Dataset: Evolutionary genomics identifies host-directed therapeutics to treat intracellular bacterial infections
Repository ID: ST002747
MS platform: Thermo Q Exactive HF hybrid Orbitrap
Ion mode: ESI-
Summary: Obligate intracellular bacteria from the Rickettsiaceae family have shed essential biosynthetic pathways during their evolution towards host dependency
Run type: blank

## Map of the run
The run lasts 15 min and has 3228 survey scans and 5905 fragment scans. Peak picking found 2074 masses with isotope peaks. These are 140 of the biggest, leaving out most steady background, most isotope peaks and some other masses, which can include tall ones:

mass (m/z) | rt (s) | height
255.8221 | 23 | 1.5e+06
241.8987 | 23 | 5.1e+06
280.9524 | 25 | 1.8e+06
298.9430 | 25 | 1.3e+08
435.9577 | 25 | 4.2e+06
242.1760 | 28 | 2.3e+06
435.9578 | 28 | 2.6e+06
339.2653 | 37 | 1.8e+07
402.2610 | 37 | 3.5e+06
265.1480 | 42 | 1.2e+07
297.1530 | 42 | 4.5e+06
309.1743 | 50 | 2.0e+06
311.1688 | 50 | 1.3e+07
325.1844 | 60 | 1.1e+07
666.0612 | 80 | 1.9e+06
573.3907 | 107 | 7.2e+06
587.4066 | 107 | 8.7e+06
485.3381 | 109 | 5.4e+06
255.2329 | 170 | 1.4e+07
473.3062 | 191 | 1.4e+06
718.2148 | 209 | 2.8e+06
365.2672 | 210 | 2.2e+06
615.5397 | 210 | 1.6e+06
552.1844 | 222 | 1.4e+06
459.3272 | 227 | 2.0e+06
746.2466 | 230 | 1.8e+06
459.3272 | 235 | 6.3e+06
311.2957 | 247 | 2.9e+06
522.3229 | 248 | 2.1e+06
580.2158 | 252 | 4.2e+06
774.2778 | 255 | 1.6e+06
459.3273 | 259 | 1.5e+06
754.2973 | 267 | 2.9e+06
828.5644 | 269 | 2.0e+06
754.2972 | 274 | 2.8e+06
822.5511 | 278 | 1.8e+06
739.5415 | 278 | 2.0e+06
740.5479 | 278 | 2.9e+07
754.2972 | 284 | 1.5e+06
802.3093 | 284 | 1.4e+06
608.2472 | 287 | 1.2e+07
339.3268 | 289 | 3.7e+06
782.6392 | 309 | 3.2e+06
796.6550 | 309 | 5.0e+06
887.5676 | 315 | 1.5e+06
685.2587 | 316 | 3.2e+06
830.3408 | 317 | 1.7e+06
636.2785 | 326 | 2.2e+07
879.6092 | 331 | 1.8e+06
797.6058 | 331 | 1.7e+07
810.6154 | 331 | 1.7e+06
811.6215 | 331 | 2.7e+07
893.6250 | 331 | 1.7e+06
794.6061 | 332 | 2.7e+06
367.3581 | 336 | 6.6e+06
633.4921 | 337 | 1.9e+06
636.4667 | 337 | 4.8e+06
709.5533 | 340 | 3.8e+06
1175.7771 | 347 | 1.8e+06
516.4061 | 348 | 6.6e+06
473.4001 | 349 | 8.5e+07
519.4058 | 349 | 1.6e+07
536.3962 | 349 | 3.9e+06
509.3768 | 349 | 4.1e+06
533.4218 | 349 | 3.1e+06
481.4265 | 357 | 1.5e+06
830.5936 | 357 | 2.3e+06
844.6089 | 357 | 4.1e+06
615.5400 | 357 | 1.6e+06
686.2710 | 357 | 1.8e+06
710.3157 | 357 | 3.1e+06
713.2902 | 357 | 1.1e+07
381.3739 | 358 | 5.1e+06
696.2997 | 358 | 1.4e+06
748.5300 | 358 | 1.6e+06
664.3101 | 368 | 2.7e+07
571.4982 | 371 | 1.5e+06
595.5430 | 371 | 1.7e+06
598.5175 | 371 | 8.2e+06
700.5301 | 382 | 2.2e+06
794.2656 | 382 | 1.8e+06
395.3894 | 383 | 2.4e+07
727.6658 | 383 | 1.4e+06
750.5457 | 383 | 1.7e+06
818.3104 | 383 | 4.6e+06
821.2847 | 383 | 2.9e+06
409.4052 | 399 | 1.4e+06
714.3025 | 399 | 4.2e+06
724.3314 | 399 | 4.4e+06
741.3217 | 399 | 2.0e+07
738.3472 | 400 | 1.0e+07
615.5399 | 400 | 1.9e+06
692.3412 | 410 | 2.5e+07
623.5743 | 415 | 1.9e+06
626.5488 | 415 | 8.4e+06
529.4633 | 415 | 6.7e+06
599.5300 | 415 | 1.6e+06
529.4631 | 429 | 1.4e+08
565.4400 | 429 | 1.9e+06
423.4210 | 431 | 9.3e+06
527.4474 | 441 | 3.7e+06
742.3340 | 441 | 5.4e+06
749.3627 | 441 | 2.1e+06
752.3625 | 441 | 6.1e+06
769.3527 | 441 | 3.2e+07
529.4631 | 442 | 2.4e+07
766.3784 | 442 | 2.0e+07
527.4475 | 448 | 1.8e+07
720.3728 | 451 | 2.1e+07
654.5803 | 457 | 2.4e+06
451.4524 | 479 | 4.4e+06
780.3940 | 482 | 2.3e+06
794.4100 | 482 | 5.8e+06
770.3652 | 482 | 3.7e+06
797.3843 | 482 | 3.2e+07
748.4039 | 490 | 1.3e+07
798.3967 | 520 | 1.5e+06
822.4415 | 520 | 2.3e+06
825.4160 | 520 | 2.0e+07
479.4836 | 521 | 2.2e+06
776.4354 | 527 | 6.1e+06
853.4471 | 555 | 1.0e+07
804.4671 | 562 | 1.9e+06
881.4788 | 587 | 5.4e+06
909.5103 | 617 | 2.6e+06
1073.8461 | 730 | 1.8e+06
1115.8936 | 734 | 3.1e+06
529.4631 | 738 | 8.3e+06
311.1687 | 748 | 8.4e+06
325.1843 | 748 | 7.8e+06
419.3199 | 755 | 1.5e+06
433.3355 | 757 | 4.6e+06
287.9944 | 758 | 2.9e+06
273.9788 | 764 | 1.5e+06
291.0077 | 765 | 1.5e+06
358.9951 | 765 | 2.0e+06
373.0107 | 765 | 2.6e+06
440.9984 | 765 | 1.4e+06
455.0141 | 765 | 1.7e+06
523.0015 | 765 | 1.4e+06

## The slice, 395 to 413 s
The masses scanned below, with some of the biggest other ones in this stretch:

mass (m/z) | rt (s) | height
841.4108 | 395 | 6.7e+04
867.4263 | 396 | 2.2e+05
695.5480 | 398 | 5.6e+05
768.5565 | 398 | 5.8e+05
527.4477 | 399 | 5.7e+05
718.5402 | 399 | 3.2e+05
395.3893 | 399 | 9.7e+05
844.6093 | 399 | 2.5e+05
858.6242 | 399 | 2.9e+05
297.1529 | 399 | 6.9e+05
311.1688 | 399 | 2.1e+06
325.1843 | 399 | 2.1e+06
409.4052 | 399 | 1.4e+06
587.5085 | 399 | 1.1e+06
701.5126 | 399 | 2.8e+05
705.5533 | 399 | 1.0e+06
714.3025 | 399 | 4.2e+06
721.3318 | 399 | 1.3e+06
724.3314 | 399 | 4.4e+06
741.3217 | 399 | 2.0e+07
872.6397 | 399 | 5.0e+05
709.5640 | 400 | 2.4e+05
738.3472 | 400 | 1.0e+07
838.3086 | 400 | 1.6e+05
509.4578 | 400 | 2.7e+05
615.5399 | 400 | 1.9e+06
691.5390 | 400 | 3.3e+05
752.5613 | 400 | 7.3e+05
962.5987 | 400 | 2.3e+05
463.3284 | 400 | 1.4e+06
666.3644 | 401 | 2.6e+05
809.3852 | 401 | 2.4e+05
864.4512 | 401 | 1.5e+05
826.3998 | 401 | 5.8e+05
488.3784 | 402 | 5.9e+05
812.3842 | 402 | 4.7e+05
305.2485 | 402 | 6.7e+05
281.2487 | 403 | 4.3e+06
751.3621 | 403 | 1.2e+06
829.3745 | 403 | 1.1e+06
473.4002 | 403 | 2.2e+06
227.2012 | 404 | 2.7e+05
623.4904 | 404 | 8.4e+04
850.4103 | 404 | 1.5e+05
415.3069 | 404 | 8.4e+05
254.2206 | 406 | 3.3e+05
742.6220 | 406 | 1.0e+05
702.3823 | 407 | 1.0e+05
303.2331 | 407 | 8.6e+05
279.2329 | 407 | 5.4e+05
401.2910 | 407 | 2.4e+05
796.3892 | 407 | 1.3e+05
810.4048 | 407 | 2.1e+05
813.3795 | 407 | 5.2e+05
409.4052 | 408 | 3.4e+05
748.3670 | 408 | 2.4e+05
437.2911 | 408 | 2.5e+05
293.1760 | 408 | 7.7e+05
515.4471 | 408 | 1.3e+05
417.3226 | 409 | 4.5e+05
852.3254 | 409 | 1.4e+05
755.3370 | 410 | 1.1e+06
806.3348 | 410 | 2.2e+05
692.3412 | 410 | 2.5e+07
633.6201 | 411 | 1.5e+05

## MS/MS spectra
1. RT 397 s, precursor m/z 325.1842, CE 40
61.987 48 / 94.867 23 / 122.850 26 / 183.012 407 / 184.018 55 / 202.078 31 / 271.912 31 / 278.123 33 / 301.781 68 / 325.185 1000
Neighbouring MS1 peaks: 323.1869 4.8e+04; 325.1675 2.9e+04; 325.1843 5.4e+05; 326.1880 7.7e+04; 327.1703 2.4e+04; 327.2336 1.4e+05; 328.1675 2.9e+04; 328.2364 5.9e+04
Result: Composition C18H29O3S-; not identified further. Likely class: Benzene and substituted derivatives. A better scan would help confirm this.
Peak formulas, by exact mass: 183.012: C8H7O3S- (C10H22 lost); 325.185: precursor

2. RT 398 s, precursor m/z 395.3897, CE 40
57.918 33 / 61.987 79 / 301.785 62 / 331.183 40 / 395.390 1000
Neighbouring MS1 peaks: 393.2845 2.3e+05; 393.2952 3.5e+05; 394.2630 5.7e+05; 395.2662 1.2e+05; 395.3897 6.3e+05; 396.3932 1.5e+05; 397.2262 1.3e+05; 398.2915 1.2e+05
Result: Tentative composition C26H51O2-.

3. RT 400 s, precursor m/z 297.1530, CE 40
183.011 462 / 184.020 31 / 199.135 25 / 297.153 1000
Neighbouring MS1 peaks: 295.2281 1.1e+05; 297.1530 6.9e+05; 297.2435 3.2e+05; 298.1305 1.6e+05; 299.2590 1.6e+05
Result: C16H25O3S-; most likely C16H26O3S as [M-H]-. No structure assigned. Likely class: Benzene and substituted derivatives.
Ranked candidates for C16H26O3S [M-H]-: 4-decylbenzenesulfonic acid, CCCCCCCCCCc1ccc(S(=O)(=O)O)cc1 (9%); 4-decan-3-ylbenzenesulfonic acid, CCCCCCCC(CC)c1ccc(S(=O)(=O)O)cc1 (7%); 4-(7-methylnonan-3-yl)benzenesulfonic acid, CCC(C)CCCC(CC)c1ccc(S(=O)(=O)O)cc1 (3%); other (81%)
Peak formulas, by exact mass: 183.011: C8H7O3S- (C8H18 lost); 297.153: precursor

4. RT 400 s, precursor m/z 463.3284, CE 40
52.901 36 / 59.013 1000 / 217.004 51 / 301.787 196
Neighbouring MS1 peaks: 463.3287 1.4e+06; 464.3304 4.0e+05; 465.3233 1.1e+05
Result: Tentative composition C24H47O8-. A better scan would help confirm this.

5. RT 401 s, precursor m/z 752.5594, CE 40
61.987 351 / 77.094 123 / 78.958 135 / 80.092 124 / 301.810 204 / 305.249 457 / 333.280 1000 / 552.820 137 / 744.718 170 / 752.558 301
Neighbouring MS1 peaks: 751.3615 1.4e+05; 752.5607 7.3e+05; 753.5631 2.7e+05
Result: Tentative composition C43H79NO7P-.
Peak formulas, by exact mass: 305.249: C20H33O2-; 333.280: C22H37O2-; 752.558: precursor

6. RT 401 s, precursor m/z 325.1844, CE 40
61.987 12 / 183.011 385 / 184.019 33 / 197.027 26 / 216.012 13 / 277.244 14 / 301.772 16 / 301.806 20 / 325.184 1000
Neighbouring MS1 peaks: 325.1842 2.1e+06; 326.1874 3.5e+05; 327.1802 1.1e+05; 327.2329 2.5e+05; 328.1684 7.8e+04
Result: C18H29O3S-; most likely C18H30O3S as [M-H]-. No structure assigned. Likely class: Benzene and substituted derivatives. A better scan would help confirm this.
Ranked candidates for C18H30O3S [M-H]-: 4-dodecan-3-ylbenzenesulfonic acid, CCCCCCCCCC(CC)c1ccc(S(=O)(=O)O)cc1 (16%); 4-dodecan-6-ylbenzenesulfonic acid, CCCCCCC(CCCCC)c1ccc(S(=O)(=O)O)cc1 (11%); 4-dodecan-2-ylbenzenesulfonic acid, CCCCCCCCCCC(C)c1ccc(S(=O)(=O)O)cc1 (6%); Dodecylbenzenesulfonic acid, CCCCCCCCCCCCc1ccc(S(=O)(=O)O)cc1 (5%); other (62%)
Peak formulas, by exact mass: 183.011: C8H7O3S- (C10H22 lost); 197.027: C9H9O3S- (C9H20 lost); 325.184: precursor

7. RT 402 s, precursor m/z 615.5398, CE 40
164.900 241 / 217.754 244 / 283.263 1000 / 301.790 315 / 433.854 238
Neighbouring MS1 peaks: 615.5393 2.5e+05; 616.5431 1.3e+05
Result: Reads as inorganic or metal-containing ion.

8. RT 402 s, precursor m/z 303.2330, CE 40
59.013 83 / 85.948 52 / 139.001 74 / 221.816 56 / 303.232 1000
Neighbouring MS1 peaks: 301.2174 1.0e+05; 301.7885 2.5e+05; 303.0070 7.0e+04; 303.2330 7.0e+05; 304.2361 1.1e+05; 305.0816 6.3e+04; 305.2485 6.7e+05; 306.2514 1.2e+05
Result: Tentative composition C20H31O2-.

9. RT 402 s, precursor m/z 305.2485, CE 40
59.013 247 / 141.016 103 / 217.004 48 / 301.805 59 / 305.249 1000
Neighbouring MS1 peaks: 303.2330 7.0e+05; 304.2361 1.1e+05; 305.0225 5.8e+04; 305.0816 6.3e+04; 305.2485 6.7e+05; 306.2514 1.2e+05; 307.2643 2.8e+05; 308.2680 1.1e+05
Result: Composition C20H33O2-; not identified further. May be an in-source fragment.

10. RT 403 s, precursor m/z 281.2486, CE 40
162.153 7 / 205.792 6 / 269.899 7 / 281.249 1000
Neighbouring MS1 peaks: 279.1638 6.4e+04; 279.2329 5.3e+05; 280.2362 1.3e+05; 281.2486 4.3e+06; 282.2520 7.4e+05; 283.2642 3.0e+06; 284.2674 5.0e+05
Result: Tentative composition C18H33O2-.

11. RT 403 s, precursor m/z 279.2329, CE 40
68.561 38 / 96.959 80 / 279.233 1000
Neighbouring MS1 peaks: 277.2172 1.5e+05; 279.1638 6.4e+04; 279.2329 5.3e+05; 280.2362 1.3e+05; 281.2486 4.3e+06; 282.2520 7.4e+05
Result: Tentative composition C18H31O2-. A better scan would help confirm this.

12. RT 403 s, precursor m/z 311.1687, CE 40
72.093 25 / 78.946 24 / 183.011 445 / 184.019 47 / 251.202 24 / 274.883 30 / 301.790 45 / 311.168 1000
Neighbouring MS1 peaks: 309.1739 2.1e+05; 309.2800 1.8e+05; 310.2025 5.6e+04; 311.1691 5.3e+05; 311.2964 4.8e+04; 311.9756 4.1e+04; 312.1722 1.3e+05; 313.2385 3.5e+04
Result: Tentative composition C17H27O3S-. A better scan would help confirm this.

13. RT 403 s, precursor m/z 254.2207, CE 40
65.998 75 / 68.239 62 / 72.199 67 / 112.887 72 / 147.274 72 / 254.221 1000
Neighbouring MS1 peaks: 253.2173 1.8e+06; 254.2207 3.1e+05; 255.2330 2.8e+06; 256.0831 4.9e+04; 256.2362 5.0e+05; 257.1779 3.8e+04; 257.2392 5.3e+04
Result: Tentative composition C16H29O2-. What was isolated is the M+1 isotope of that ion.

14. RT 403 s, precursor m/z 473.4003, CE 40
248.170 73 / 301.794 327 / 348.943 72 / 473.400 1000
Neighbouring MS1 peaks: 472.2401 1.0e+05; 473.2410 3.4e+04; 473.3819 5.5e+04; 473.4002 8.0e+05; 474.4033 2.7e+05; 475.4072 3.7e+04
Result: Tentative composition C31H53O3-. A better scan would help confirm this.

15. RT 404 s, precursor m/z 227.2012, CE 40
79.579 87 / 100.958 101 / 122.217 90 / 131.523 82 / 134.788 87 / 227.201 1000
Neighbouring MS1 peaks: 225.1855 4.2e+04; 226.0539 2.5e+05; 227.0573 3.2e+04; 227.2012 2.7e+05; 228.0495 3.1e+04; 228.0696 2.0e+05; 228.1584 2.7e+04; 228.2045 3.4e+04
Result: Tentative composition C14H27O2-. A better scan would help confirm this.

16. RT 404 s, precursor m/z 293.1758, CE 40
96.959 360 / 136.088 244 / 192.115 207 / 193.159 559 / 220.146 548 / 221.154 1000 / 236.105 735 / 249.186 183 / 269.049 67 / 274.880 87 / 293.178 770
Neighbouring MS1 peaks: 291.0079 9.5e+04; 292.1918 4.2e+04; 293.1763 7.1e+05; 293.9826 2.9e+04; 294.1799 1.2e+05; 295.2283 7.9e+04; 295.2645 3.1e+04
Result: Mass differences fit CO2 to 249.186.

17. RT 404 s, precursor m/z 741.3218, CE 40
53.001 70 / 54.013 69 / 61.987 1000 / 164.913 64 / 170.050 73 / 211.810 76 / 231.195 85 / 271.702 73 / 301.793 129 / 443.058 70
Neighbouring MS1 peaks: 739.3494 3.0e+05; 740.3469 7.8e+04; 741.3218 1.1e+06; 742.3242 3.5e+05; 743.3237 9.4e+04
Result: Tentative composition C35H49N8O6S2-.

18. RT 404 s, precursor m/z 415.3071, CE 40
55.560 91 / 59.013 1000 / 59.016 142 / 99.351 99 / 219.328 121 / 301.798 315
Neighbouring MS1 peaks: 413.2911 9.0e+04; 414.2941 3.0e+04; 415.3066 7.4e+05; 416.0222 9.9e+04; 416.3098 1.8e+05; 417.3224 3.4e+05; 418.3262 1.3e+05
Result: Tentative composition C23H43O6-. A better scan would help confirm this.

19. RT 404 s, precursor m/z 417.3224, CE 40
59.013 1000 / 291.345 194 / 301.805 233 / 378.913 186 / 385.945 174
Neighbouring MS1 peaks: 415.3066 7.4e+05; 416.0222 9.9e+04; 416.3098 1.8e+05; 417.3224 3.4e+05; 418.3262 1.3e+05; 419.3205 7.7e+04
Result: Tentative composition C23H45O6-. A better scan would help confirm this.

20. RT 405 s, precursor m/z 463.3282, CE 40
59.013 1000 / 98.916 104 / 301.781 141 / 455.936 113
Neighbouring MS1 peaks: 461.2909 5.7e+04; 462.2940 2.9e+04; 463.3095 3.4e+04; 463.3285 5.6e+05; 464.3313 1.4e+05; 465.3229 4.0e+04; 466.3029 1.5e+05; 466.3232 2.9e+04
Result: Tentative composition C24H47O8-. A better scan would help confirm this.

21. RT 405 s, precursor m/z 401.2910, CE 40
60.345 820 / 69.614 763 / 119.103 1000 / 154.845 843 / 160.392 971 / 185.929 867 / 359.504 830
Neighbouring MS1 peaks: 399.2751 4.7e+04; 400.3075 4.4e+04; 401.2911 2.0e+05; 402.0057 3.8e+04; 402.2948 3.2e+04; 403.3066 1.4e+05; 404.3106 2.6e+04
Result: Tentative composition C22H41O6-. Much of the strong signal is not assigned to this ion.

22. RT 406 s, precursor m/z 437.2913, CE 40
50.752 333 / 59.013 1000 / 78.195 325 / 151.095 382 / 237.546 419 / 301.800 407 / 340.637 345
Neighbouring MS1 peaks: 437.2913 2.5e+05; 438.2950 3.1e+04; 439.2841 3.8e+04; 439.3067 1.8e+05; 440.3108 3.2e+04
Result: Tentative composition C25H41O6-. A better scan would help confirm this. Much of the strong signal is not assigned to this ion.

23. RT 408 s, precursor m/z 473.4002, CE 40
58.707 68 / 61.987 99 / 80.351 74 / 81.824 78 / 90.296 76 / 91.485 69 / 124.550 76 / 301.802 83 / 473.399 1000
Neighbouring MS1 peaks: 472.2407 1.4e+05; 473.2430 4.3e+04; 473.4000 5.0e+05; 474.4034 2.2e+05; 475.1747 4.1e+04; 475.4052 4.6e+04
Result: Tentative composition C31H53O3-. A better scan would help confirm this.

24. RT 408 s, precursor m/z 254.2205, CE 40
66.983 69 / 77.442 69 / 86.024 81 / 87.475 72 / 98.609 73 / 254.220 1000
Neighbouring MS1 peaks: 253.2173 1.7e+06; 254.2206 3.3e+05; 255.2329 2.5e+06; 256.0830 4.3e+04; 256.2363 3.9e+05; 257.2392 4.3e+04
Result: Tentative composition C16H29O2-. What was isolated is the M+1 isotope of that ion.

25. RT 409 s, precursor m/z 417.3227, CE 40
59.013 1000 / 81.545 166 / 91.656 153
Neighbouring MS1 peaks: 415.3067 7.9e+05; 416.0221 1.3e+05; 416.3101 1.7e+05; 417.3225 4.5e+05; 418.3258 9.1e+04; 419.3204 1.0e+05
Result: Tentative composition C23H45O6-. A better scan would help confirm this.

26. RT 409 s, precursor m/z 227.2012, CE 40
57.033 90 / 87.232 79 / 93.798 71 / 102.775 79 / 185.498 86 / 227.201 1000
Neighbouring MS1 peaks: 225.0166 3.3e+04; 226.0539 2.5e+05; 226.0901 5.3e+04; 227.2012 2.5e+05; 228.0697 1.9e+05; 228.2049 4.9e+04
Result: Tentative composition C14H27O2-. A better scan would help confirm this.

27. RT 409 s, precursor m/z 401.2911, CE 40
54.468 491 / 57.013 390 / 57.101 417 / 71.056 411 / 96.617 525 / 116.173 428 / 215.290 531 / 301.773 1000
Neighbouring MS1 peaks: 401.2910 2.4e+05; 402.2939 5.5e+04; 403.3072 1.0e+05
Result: Tentative composition C22H41O6-. A better scan would help confirm this. Much of the strong signal is not assigned to this ion.

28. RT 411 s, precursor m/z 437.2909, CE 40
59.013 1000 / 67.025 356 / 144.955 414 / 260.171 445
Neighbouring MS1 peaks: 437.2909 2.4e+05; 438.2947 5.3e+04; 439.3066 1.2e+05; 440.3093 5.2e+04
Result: Tentative composition C25H41O6-. Much of the strong signal is not assigned to this ion.

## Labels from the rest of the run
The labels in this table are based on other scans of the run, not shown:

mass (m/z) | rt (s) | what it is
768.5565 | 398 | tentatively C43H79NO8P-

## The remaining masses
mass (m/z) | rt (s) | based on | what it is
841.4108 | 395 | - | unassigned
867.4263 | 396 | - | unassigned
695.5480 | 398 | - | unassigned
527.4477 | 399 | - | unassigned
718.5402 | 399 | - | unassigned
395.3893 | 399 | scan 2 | tentatively C26H51O2-
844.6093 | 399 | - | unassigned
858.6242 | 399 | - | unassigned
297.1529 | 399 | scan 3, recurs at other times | probably C16H26O3S [M-H]- (perhaps background, or a peak's tail)
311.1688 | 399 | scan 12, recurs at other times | tentatively C17H27O3S- (perhaps background, or a peak's tail)
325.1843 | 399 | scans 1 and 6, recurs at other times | probably C18H30O3S [M-H]- (perhaps background, or a peak's tail)
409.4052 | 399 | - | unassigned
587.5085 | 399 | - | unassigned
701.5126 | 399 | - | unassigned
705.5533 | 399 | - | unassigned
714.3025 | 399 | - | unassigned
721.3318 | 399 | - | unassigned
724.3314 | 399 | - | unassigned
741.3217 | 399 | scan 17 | tentatively C35H49N8O6S2-
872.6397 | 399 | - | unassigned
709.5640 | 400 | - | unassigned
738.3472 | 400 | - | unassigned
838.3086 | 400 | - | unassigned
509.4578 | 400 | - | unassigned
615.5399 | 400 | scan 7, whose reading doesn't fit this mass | unassigned
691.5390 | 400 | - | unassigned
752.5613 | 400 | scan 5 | tentatively C43H79NO7P-
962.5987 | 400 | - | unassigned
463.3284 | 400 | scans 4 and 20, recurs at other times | tentatively C24H47O8- (perhaps background, or a peak's tail)
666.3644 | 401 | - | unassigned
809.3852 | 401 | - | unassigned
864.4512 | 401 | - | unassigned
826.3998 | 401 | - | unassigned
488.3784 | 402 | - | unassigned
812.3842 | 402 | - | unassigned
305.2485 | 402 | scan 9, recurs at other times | probably C20H33O2- (perhaps background, or a peak's tail)
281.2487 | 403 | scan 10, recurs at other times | tentatively C18H33O2- (perhaps background, or a peak's tail)
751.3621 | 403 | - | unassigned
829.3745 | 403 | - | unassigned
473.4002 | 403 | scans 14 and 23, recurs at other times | tentatively C31H53O3- (perhaps background, or a peak's tail)
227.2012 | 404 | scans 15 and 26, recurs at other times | tentatively C14H27O2- (perhaps background, or a peak's tail)
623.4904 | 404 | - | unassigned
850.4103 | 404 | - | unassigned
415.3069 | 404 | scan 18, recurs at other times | tentatively C23H43O6- (perhaps background, or a peak's tail)
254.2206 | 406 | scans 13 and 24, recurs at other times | perhaps an isotope peak of C16H29O2- (perhaps background, or a peak's tail)
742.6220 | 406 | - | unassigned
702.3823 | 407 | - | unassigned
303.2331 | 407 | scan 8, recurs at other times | tentatively C20H31O2- (perhaps background, or a peak's tail)
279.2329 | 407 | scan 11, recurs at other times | tentatively C18H31O2- (perhaps background, or a peak's tail)
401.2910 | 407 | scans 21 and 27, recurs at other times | tentatively C22H41O6- (the spectrum may be mixed) (perhaps background, or a peak's tail)
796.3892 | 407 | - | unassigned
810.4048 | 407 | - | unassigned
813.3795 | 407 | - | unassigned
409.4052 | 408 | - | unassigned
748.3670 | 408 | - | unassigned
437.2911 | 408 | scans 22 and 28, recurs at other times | tentatively C25H41O6- (the spectrum may be mixed) (perhaps background, or a peak's tail)
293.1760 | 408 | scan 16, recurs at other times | unassigned (perhaps background, or a peak's tail)
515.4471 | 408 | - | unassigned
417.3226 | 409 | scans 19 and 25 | tentatively C23H45O6-
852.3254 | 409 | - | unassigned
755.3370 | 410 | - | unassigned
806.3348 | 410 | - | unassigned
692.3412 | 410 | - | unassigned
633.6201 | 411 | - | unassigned